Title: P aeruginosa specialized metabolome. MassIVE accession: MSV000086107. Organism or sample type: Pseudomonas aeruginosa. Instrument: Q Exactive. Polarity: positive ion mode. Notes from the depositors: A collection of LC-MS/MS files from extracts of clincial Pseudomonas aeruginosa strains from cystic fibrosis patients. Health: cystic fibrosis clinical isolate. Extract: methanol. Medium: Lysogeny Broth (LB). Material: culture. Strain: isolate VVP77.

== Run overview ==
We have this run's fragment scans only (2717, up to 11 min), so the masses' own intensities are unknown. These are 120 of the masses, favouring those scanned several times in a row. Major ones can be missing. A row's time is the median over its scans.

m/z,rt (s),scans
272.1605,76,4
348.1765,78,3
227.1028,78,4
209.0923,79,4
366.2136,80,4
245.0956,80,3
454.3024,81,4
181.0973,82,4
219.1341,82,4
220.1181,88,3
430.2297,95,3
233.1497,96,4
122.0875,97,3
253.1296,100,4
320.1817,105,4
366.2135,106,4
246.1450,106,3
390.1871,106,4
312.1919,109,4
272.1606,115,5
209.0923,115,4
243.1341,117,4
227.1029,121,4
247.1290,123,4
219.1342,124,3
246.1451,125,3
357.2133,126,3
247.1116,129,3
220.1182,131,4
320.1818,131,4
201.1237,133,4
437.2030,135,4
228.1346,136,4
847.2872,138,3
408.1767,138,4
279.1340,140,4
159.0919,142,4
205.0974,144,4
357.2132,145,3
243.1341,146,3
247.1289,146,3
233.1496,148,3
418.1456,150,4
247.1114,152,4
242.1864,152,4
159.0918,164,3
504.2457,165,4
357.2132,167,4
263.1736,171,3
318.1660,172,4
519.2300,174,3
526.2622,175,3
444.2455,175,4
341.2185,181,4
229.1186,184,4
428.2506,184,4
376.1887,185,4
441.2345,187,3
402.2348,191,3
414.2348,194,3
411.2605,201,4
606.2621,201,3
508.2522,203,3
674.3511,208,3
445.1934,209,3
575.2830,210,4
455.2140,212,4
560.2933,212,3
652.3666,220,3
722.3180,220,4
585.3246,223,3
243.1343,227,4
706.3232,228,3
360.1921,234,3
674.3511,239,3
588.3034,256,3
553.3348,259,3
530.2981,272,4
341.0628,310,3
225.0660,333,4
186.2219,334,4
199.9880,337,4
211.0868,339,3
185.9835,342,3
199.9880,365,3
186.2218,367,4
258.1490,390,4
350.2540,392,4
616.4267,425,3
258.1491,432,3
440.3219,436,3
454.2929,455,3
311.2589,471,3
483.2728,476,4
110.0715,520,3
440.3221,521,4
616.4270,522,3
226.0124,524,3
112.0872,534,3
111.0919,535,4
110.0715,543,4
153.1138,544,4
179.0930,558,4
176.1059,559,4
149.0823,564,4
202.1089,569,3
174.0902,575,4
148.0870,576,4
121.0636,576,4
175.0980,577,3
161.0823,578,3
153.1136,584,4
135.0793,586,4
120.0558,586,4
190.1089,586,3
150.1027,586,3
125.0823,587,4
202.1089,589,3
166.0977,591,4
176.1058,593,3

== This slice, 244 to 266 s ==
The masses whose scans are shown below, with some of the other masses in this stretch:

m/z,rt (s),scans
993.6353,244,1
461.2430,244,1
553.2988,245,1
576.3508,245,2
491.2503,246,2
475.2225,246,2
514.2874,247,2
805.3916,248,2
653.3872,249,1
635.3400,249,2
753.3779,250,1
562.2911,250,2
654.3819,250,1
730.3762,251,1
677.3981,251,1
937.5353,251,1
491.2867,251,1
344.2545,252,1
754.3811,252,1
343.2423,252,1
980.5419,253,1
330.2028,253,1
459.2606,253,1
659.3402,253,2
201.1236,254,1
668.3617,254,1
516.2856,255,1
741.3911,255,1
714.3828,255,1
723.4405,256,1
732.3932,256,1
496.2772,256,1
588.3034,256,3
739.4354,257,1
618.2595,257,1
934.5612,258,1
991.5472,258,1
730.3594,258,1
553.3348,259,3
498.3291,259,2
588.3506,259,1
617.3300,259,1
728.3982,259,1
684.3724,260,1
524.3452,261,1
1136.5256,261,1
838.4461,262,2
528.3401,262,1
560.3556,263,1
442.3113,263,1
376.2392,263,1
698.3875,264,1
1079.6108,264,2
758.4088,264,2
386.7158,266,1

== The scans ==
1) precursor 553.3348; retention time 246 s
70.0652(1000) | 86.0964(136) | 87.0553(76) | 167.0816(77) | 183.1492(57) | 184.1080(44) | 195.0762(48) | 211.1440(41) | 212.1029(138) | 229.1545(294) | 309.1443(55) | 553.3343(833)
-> C26H45N6O7+; most likely C26H44N6O7 as [M+H]+. No structure assigned. Confidence 0.99.
Peak formulas, by exact mass: 70.0652 C4H8N+; 86.0964 C5H12N+; 87.0553 C3H7N2O+; 167.0816 C8H11N2O2+; 183.1492 C10H19N2O+; 184.1080 C8H14N3O2+; 195.0762 C9H11N2O3+; 211.1440 C11H19N2O2+; 212.1029 C9H14N3O3+; 229.1545 C11H21N2O3+; 309.1443 C15H21N2O5+; 553.3343 precursor

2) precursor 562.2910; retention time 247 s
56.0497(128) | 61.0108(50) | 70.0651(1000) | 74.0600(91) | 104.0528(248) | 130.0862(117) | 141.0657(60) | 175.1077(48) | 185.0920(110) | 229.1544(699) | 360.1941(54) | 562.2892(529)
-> C24H44N5O8S+; most likely C24H43N5O8S as [M+H]+. No structure assigned. Confidence 0.96.
Possible structures for C24H43N5O8S [M+H]+ (probability): CSCCC(NC(=O)C(NC(=O)C(N)C(C)O)C(C)O)C(=O)N1CCCC1C(=O)NC(CC(C)C)C(=O)O (in silico) 7%; CCC(C)C(NC(=O)C1CCCN1C(=O)C(CCSC)NC(=O)C(NC(=O)C(N)C(C)O)C(C)O)C(=O)O (in silico) 5%; other 88%
Peak formulas, by exact mass: 56.0497 C3H6N+; 61.0108 C2H5S+; 70.0651 C4H8N+; 74.0600 C3H8NO+; 104.0528 C4H10NS+; 130.0862 C6H12NO2+; 141.0657 C6H9N2O2+; 175.1077 C7H15N2O3+; 185.0920 C8H13N2O3+; 229.1544 C11H21N2O3+; 360.1941 C16H30N3O4S+; 562.2892 precursor

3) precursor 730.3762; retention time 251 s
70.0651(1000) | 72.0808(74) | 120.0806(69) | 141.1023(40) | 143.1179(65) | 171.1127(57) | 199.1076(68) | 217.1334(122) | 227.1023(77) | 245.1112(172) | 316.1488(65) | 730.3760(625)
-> Ion formula C35H52N7O10+; adduct and structure open. Confidence 0.93. Class: Carboxylic acids and derivatives.
Peak formulas, by exact mass: 70.0651 C4H8N+; 72.0808 C4H10N+; 120.0806 C8H10N+; 141.1023 C7H13N2O+; 143.1179 C7H15N2O+; 171.1127 C8H15N2O2+; 199.1076 C9H15N2O3+; 217.1334 C13H17N2O+; 227.1023 C10H15N2O4+; 245.1112 C8H15N5O4+•; 730.3760 precursor

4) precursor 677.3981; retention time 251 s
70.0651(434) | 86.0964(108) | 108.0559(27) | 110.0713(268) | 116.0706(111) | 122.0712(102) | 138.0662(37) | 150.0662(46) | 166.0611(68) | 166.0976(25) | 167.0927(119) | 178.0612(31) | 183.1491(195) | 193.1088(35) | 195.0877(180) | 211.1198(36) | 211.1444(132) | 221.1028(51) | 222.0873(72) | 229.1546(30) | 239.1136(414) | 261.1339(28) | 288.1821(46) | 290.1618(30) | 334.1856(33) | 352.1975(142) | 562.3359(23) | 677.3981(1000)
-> C32H53N8O8+; most likely C32H52N8O8 as [M+H]+. No structure assigned. Confidence 0.98. Class: Polypeptides.
Peak formulas, by exact mass: 70.0651 C4H8N+; 86.0964 C5H12N+; 108.0559 C5H6N3+; 110.0713 C5H8N3+; 116.0706 C5H10NO2+; 122.0712 C6H8N3+; 138.0662 C6H8N3O+; 150.0662 C7H8N3O+; 166.0611 C7H8N3O2+; 166.0976 C8H12N3O+; 167.0927 C7H11N4O+; 178.0612 C8H8N3O2+; 183.1491 C10H19N2O+; 193.1088 C9H13N4O+; 195.0877 C8H11N4O2+; 211.1198 C9H15N4O2+; 211.1444 C11H19N2O2+; 222.0873 C10H12N3O3+; 229.1546 C11H21N2O3+; 239.1136 C10H15N4O3+; 288.1821 C15H22N5O+; 290.1618 C14H20N5O2+; 334.1856 C15H28NO7+; 677.3981 precursor

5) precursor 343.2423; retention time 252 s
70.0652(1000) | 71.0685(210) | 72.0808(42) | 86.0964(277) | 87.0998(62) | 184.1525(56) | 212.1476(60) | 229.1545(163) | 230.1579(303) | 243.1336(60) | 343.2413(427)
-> Tentatively Leu-Pro-Ile, CCC(C)C(NC(=O)C1CCCN1C(=O)C(N)CC(C)C)C(=O)O or a related isomer (C17H31N3O4, [M+H]+). The selected precursor is its M+1 isotope peak. Confidence 0.51.

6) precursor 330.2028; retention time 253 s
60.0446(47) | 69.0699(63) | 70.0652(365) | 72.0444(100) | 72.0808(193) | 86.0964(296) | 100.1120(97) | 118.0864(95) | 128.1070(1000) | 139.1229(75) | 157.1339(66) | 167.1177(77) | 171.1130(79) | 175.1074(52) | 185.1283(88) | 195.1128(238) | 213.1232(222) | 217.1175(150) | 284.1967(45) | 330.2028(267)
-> C15H28N3O5+; most likely C15H27N3O5 as [M+H]+. No structure assigned. Confidence 0.86. Class: Carboxylic acids and derivatives.
Peak formulas, by exact mass: 60.0446 C2H6NO+; 69.0699 C5H9+; 70.0652 C4H8N+; 72.0444 C3H6NO+; 72.0808 C4H10N+; 86.0964 C5H12N+; 100.1120 C6H14N+; 118.0864 C5H12NO2+; 128.1070 C7H14NO+; 139.1229 C8H15N2+; 157.1339 C8H17N2O+; 167.1177 C9H15N2O+; 171.1130 C8H15N2O2+; 175.1074 C7H15N2O3+; 185.1283 C9H17N2O2+; 195.1128 C10H15N2O2+; 213.1232 C10H17N2O3+; 217.1175 C9H17N2O4+; 284.1967 C14H26N3O3+; 330.2028 precursor

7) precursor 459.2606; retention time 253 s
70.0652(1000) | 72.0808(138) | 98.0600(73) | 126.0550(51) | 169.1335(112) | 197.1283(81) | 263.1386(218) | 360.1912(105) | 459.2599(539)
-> C24H35N4O5+; most likely C24H34N4O5 as [M+H]+. No structure assigned. Confidence 1.00. Class: Polypeptides.
Possible structures for C24H34N4O5 [M+H]+ (probability): CC(C)C(N)C(=O)N1CCCC1C(=O)N1CCCC1C(=O)NC(Cc1ccccc1)C(=O)O (in silico) 22%; other 78%
Peak formulas, by exact mass: 70.0652 C4H8N+; 72.0808 C4H10N+; 98.0600 C5H8NO+; 126.0550 C6H8NO2+; 169.1335 C9H17N2O+; 197.1283 C10H17N2O2+; 263.1386 C14H19N2O3+; 360.1912 C19H26N3O4+; 459.2599 precursor

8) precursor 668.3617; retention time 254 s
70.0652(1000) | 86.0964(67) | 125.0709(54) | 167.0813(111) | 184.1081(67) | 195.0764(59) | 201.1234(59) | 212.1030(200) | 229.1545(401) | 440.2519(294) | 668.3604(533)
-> C30H50N7O10+; most likely C30H49N7O10 as [M+H]+. No structure assigned. Confidence 0.99.
Peak formulas, by exact mass: 70.0652 C4H8N+; 86.0964 C5H12N+; 125.0709 C6H9N2O+; 167.0813 C8H11N2O2+; 184.1081 C8H14N3O2+; 195.0764 C9H11N2O3+; 201.1234 C9H17N2O3+; 212.1030 C9H14N3O3+; 229.1545 C11H21N2O3+; 668.3604 precursor

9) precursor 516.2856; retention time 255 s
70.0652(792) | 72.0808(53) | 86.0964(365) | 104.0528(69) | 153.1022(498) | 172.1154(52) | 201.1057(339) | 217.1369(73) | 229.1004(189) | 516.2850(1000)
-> C23H42N5O6S+; most likely C23H41N5O6S as [M+H]+. No structure assigned. Confidence 0.99. Class: Polypeptides.
Possible structures for C23H41N5O6S [M+H]+ (probability): CSCCC(NC(=O)C1CCCN1)C(=O)NC(CC(C)C)C(=O)NCC(=O)NC(C(=O)O)C(C)C (in silico) 13%; CCC(C)C(NC(=O)C(CCSC)NC(=O)C1CCCN1)C(=O)NCC(=O)NC(C(=O)O)C(C)C (in silico) 3%; other 84%
Peak formulas, by exact mass: 70.0652 C4H8N+; 72.0808 C4H10N+; 86.0964 C5H12N+; 104.0528 C4H10NS+; 153.1022 C8H13N2O+; 172.1154 C9H18NS+; 201.1057 C9H17N2OS+; 217.1369 C10H21N2OS+; 516.2850 precursor

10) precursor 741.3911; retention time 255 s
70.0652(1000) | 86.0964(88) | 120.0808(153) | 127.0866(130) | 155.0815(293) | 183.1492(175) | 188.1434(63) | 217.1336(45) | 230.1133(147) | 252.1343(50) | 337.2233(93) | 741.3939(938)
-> Ion formula C36H53N8O9+; adduct and structure open. Confidence 0.97.
Peak formulas, by exact mass: 70.0652 C4H8N+; 86.0964 C5H12N+; 120.0808 C8H10N+; 127.0866 C6H11N2O+; 155.0815 C7H11N2O2+; 183.1492 C10H19N2O+; 188.1434 C13H18N+; 217.1336 C13H17N2O+; 230.1133 C9H16N3O4+; 252.1343 C12H18N3O3+; 337.2233 C17H29N4O3+; 741.3939 precursor

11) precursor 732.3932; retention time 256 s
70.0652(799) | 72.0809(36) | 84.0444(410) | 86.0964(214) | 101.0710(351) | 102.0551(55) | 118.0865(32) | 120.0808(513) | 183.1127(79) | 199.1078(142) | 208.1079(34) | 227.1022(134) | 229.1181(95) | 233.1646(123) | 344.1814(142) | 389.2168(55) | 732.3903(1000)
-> Ion formula C35H54N7O10+; adduct and structure open. Confidence 0.94. Class: Carboxylic acids and derivatives.
Peak formulas, by exact mass: 70.0652 C4H8N+; 72.0809 C4H10N+; 84.0444 C4H6NO+; 86.0964 C5H12N+; 101.0710 C4H9N2O+; 102.0551 C4H8NO2+; 118.0865 C5H12NO2+; 120.0808 C8H10N+; 183.1127 C9H15N2O2+; 199.1078 C9H15N2O3+; 208.1079 C10H14N3O2+; 227.1022 C10H15N2O4+; 229.1181 C10H17N2O4+; 233.1646 C14H21N2O+; 344.1814 C15H26N3O6+; 732.3903 precursor

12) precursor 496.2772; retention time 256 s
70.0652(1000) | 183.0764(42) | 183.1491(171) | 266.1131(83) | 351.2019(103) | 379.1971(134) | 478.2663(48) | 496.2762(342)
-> C23H38N5O7+; most likely C23H37N5O7 as [M+H]+. No structure assigned. Confidence 0.93. Class: Polypeptides.
Possible structures for C23H37N5O7 [M+H]+ (probability): CCC(C)C(NC(=O)C1CCCN1C(=O)CNC(=O)C1CCC(=O)N1)C(=O)NC(C(=O)O)C(C)C (in silico) 8%; CC(C)CC(NC(=O)C1CCCN1C(=O)CNC(=O)C1CCC(=O)N1)C(=O)NC(C(=O)O)C(C)C (in silico) 6%; other 86%
Peak formulas, by exact mass: 70.0652 C4H8N+; 183.0764 C8H11N2O3+; 183.1491 C10H19N2O+; 266.1131 C12H16N3O4+; 351.2019 C17H27N4O4+; 379.1971 C18H27N4O5+; 478.2663 C23H36N5O6+; 496.2762 precursor

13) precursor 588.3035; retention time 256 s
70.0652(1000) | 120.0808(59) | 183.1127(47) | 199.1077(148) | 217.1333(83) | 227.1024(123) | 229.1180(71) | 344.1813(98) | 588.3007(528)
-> C29H42N5O8+; most likely C29H41N5O8 as [M+H]+. No structure assigned. Confidence 0.94. Class: Polypeptides.
Possible structures for C29H41N5O8 [M+H]+ (probability): CC(C)C(NC(=O)C(CCC(=O)O)NC(=O)C1CCCN1C(=O)C(Cc1ccccc1)NC(=O)C1CCCN1)C(=O)O (in silico) 17%; CC(C)C(NC(=O)C(CCC(=O)O)NC(=O)C1CCCN1C(=O)C1CCCN1C(=O)C(N)Cc1ccccc1)C(=O)O (in silico) 5%; other 78%
Peak formulas, by exact mass: 70.0652 C4H8N+; 120.0808 C8H10N+; 183.1127 C9H15N2O2+; 199.1077 C9H15N2O3+; 217.1333 C13H17N2O+; 227.1024 C10H15N2O4+; 229.1180 C10H17N2O4+; 344.1813 C15H26N3O6+; 588.3007 precursor

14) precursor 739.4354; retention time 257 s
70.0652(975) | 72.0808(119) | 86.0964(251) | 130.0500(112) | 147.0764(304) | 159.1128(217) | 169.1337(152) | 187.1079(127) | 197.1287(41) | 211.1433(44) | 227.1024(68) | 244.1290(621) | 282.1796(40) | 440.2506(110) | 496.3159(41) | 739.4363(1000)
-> C34H59N8O10+; most likely C34H58N8O10 as [M+H]+. No structure assigned. Confidence 0.92.
Peak formulas, by exact mass: 70.0652 C4H8N+; 72.0808 C4H10N+; 86.0964 C5H12N+; 130.0500 C5H8NO3+; 147.0764 C5H11N2O3+; 159.1128 C7H15N2O2+; 169.1337 C9H17N2O+; 187.1079 C8H15N2O3+; 197.1287 C10H17N2O2+; 211.1433 C11H19N2O2+; 227.1024 C10H15N2O4+; 244.1290 C10H18N3O4+; 440.2506 C20H34N5O6+; 496.3159 C29H42N3O4+; 739.4363 precursor

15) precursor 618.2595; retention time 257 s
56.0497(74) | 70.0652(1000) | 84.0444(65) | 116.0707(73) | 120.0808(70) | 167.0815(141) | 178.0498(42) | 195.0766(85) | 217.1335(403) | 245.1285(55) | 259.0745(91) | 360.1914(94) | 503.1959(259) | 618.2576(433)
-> C29H40N5O8S+; most likely C29H39N5O8S as [M+H]+. No structure assigned. Confidence 0.94. Class: Polypeptides.
Possible structures for C29H39N5O8S [M+H]+ (probability): CS(=O)CCC(NC(=O)C1CCC(=O)N1)C(=O)N1CCCC1C(=O)NC(Cc1ccccc1)C(=O)N1CCCC1C(=O)O (in silico) 12%; other 88%
Peak formulas, by exact mass: 56.0497 C3H6N+; 70.0652 C4H8N+; 84.0444 C4H6NO+; 116.0707 C5H10NO2+; 120.0808 C8H10N+; 167.0815 C8H11N2O2+; 178.0498 C9H8NO3+; 195.0766 C9H11N2O3+; 217.1335 C13H17N2O+; 245.1285 C14H17N2O2+; 503.1959 C24H31N4O6S+; 618.2576 precursor

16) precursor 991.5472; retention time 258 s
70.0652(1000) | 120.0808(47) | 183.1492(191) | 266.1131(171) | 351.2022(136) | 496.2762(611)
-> Comes out with scan 12, and together they fit one molecule, C23H37N5O7, as [M+H]+ there and [2M+H]+ here. That would make the ion C46H75N10O14+.
Peak formulas, by exact mass: 70.0652 C4H8N+; 120.0808 C8H10N+; 183.1492 C10H19N2O+; 266.1131 C12H16N3O4+

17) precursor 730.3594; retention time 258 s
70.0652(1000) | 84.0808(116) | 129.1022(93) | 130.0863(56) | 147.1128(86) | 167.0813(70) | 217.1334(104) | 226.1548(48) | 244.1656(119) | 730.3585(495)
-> Ion formula C35H52N7O8S+; adduct and structure open. Confidence 0.99. Class: Polypeptides.
Peak formulas, by exact mass: 70.0652 C4H8N+; 84.0808 C5H10N+; 129.1022 C6H13N2O+; 130.0863 C6H12NO2+; 147.1128 C6H15N2O2+; 167.0813 C8H11N2O2+; 217.1334 C13H17N2O+; 226.1548 C11H20N3O2+; 244.1656 C11H22N3O3+; 730.3585 precursor

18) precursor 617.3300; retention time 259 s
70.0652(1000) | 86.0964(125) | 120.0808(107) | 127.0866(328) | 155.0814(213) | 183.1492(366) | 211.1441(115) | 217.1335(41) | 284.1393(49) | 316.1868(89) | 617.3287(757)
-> Ion formula C30H45N6O8+; adduct and structure open. Confidence 0.98. Class: Polypeptides.
Peak formulas, by exact mass: 70.0652 C4H8N+; 86.0964 C5H12N+; 120.0808 C8H10N+; 127.0866 C6H11N2O+; 155.0814 C7H11N2O2+; 183.1492 C10H19N2O+; 211.1441 C11H19N2O2+; 217.1335 C13H17N2O+; 284.1393 C16H18N3O2+; 316.1868 C14H26N3O5+; 617.3287 precursor

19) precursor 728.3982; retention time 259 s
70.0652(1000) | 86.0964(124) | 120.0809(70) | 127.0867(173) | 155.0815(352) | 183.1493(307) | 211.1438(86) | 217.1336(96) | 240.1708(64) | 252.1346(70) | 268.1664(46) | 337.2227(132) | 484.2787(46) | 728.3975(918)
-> C36H54N7O9+; most likely C36H53N7O9 as [M+H]+. No structure assigned. Confidence 0.98. Class: Polypeptides.
Peak formulas, by exact mass: 70.0652 C4H8N+; 86.0964 C5H12N+; 120.0809 C8H10N+; 127.0867 C6H11N2O+; 155.0815 C7H11N2O2+; 183.1493 C10H19N2O+; 211.1438 C11H19N2O2+; 217.1336 C13H17N2O+; 240.1708 C12H22N3O2+; 252.1346 C12H18N3O3+; 268.1664 C13H22N3O3+; 728.3975 precursor

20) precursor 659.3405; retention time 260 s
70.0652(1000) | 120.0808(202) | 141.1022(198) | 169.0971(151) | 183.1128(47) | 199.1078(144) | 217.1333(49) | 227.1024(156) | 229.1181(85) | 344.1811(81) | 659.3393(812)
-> Ion formula C32H47N6O9+; adduct and structure open. Confidence 1.00. Class: Carboxylic acids and derivatives.
Peak formulas, by exact mass: 70.0652 C4H8N+; 120.0808 C8H10N+; 141.1022 C7H13N2O+; 169.0971 C8H13N2O2+; 183.1128 C9H15N2O2+; 199.1078 C9H15N2O3+; 217.1333 C13H17N2O+; 227.1024 C10H15N2O4+; 229.1181 C10H17N2O4+; 344.1811 C15H26N3O6+; 659.3393 precursor

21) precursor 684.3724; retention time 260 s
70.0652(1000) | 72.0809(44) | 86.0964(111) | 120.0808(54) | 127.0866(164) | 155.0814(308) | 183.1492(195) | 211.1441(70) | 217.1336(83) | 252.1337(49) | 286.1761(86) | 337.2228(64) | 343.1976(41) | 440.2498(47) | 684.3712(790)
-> C34H50N7O8+; most likely C34H49N7O8 as [M+H]+. No structure assigned. Confidence 0.99. Class: Polypeptides.
Possible structures for C34H49N7O8 [M+H]+ (probability): CC(C)CC(NC(=O)C1CCCN1C(=O)CNC(=O)C1CCCN1C(=O)C(Cc1ccccc1)NC(=O)C1CCCN1)C(=O)NCC(=O)O (in silico) 9%; CCC(C)C(NC(=O)C1CCCN1C(=O)CNC(=O)C1CCCN1C(=O)C(Cc1ccccc1)NC(=O)C1CCCN1)C(=O)NCC(=O)O (in silico) 6%; other 85%
Peak formulas, by exact mass: 70.0652 C4H8N+; 72.0809 C4H10N+; 86.0964 C5H12N+; 120.0808 C8H10N+; 127.0866 C6H11N2O+; 155.0814 C7H11N2O2+; 183.1492 C10H19N2O+; 211.1441 C11H19N2O2+; 217.1336 C13H17N2O+; 252.1337 C12H18N3O3+; 286.1761 C13H24N3O4+; 343.1976 C15H27N4O5+; 440.2498 C20H34N5O6+; 684.3712 precursor

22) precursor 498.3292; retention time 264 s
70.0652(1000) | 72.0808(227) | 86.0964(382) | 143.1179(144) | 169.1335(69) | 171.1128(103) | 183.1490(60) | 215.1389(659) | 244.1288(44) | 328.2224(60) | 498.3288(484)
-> C24H44N5O6+; most likely C24H43N5O6 as [M+H]+. No structure assigned. Confidence 1.00.
Peak formulas, by exact mass: 70.0652 C4H8N+; 72.0808 C4H10N+; 86.0964 C5H12N+; 143.1179 C7H15N2O+; 169.1335 C9H17N2O+; 171.1128 C8H15N2O2+; 183.1490 C10H19N2O+; 215.1389 C10H19N2O3+; 244.1288 C10H18N3O4+; 328.2224 C16H30N3O4+; 498.3288 precursor

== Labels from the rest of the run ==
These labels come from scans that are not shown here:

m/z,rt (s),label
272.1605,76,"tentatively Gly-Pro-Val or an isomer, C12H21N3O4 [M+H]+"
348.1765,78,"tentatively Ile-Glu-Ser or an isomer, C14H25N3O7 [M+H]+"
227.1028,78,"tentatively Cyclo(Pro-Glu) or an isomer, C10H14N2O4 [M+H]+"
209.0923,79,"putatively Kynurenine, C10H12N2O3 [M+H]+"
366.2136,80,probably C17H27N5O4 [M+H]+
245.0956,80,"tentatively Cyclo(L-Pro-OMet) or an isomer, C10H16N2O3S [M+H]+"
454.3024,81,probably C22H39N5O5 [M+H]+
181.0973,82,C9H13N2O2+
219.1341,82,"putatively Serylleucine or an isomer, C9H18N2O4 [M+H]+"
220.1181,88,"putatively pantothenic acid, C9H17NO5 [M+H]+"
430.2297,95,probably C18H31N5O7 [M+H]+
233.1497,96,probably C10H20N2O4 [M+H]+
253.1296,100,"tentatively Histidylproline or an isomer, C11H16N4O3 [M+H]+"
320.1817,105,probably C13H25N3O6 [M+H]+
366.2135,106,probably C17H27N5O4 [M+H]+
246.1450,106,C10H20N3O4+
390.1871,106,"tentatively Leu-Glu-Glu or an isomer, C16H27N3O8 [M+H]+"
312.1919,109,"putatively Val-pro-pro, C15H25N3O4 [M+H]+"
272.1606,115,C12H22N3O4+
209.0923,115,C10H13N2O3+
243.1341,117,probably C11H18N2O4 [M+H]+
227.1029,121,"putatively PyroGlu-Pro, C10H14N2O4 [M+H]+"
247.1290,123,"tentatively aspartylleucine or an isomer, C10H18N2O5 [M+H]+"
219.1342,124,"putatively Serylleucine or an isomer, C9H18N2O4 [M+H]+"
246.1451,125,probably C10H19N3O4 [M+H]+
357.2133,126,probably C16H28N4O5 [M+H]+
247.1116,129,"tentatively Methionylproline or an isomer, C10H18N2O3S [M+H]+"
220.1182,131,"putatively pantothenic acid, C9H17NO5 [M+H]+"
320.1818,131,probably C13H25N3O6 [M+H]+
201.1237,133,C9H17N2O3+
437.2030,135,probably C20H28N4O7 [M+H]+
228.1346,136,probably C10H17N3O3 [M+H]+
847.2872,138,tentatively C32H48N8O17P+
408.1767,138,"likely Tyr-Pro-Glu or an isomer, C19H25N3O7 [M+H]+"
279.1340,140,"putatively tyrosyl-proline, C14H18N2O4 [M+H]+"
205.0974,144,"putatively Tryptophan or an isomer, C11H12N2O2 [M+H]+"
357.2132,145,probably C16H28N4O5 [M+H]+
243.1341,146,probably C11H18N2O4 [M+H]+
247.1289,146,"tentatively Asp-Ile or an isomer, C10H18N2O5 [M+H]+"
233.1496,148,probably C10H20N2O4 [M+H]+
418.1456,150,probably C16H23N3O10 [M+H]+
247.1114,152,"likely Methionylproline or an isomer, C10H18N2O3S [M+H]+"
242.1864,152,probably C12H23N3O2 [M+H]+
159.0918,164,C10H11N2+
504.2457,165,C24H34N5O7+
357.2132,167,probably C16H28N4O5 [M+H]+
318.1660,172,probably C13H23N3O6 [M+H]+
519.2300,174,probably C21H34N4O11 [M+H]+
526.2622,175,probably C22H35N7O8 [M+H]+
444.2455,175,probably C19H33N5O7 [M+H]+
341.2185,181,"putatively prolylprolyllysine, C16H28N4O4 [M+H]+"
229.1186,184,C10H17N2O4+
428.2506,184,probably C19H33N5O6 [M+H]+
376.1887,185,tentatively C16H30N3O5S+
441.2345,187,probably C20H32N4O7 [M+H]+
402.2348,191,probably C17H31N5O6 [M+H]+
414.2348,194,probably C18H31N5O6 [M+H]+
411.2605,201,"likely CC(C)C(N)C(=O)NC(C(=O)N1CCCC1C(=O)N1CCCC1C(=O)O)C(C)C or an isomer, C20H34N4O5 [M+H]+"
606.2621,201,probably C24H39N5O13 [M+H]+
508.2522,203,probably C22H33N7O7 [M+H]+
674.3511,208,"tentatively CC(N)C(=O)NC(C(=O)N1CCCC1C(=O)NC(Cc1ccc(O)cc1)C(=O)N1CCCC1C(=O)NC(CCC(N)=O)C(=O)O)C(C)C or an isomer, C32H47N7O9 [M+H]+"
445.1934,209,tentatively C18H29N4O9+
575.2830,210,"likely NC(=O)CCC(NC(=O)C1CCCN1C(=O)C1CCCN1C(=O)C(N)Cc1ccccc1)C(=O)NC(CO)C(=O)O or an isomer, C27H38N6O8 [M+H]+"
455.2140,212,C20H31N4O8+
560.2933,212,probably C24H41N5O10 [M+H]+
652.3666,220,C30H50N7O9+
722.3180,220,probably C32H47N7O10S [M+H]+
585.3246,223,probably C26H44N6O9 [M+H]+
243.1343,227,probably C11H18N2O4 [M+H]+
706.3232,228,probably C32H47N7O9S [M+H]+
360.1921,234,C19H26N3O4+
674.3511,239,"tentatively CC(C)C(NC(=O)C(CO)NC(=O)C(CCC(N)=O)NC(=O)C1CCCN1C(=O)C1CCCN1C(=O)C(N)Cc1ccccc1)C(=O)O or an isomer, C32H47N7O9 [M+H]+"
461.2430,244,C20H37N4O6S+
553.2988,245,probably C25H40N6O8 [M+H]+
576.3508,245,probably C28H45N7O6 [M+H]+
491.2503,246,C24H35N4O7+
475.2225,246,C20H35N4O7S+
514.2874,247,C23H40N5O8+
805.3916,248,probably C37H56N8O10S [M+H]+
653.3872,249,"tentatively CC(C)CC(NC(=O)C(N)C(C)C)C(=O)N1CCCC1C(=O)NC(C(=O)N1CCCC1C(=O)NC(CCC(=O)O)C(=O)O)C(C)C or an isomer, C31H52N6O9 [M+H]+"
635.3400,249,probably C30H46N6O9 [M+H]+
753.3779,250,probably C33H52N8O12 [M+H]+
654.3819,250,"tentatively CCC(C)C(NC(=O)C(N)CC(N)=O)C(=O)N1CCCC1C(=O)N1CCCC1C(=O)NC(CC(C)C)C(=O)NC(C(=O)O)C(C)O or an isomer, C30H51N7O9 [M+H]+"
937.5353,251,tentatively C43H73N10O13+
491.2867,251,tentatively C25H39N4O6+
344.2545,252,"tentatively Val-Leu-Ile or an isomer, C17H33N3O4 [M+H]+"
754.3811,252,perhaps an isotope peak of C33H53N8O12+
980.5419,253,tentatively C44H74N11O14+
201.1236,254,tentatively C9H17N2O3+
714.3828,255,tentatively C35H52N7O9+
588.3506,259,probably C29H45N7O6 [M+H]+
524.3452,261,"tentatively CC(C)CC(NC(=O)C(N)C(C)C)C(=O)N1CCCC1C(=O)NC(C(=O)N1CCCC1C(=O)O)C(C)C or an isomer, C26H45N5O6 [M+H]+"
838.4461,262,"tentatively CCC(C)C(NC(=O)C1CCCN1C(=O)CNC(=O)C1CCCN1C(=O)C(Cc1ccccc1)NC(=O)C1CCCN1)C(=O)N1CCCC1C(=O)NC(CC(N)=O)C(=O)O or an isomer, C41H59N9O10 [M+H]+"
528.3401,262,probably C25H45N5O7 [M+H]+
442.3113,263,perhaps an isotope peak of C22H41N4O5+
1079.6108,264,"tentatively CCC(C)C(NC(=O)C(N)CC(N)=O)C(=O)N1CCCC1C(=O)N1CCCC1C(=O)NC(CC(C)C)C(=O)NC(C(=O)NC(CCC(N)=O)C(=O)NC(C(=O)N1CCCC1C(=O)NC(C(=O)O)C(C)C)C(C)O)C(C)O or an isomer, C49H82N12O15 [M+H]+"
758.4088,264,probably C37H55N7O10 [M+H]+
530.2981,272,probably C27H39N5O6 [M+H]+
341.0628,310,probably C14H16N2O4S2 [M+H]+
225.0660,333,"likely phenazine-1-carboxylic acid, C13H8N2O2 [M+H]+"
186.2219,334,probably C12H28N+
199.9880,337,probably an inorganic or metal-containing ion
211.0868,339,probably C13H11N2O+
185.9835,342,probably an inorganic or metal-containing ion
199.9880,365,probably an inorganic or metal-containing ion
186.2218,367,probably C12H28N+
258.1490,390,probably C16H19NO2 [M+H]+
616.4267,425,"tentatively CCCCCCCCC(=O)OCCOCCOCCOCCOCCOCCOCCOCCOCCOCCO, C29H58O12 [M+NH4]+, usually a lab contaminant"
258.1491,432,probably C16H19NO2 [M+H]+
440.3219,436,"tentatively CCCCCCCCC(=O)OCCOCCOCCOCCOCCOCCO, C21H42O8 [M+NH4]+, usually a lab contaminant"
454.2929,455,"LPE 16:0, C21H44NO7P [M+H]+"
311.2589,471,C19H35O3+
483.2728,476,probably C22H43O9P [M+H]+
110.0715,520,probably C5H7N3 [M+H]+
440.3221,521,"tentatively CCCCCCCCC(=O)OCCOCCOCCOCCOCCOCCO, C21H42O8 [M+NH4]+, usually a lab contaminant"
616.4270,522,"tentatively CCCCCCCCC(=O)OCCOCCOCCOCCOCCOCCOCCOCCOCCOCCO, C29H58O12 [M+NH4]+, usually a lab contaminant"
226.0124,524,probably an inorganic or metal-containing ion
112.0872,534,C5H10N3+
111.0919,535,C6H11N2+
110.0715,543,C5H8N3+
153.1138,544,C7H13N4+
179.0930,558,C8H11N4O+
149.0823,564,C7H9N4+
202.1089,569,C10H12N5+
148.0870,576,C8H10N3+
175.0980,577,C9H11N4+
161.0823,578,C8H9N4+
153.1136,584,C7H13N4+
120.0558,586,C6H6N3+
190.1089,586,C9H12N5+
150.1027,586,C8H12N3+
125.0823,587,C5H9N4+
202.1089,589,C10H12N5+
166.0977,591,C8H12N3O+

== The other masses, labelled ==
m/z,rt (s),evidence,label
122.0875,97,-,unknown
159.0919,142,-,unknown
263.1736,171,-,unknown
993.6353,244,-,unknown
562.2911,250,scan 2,probably C24H43N5O8S [M+H]+
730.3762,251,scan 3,C35H52N7O10+
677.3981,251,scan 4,probably C32H52N8O8 [M+H]+
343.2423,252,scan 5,perhaps an isotope peak of C17H32N3O4+
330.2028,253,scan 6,probably C15H27N3O5 [M+H]+
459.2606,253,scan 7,probably C24H34N4O5 [M+H]+
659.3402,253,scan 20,C32H47N6O9+
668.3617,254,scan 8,probably C30H49N7O10 [M+H]+
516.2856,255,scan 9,probably C23H41N5O6S [M+H]+
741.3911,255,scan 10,C36H53N8O9+
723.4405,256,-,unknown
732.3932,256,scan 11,C35H54N7O10+
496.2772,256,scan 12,probably C23H37N5O7 [M+H]+
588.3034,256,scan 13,probably C29H41N5O8 [M+H]+
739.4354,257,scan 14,probably C34H58N8O10 [M+H]+
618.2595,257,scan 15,probably C29H39N5O8S [M+H]+
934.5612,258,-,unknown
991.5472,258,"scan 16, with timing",probably [2M+H]+ of the molecule that gives 496.2772 (C23H37N5O7)
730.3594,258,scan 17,C35H52N7O8S+
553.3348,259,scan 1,probably C26H44N6O7 [M+H]+
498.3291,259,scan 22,probably C24H43N5O6 [M+H]+
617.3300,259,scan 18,C30H45N6O8+
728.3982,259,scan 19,probably C36H53N7O9 [M+H]+
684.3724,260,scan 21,probably C34H49N7O8 [M+H]+
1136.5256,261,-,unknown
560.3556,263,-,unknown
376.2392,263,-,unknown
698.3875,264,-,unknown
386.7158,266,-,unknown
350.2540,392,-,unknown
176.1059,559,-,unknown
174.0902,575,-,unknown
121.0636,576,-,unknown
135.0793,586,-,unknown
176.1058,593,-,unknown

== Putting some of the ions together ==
- At 256 s, 2 masses probably come from one molecule, C23H37N5O7: 496.2772 [M+H]+ and 991.5472 [2M+H]+.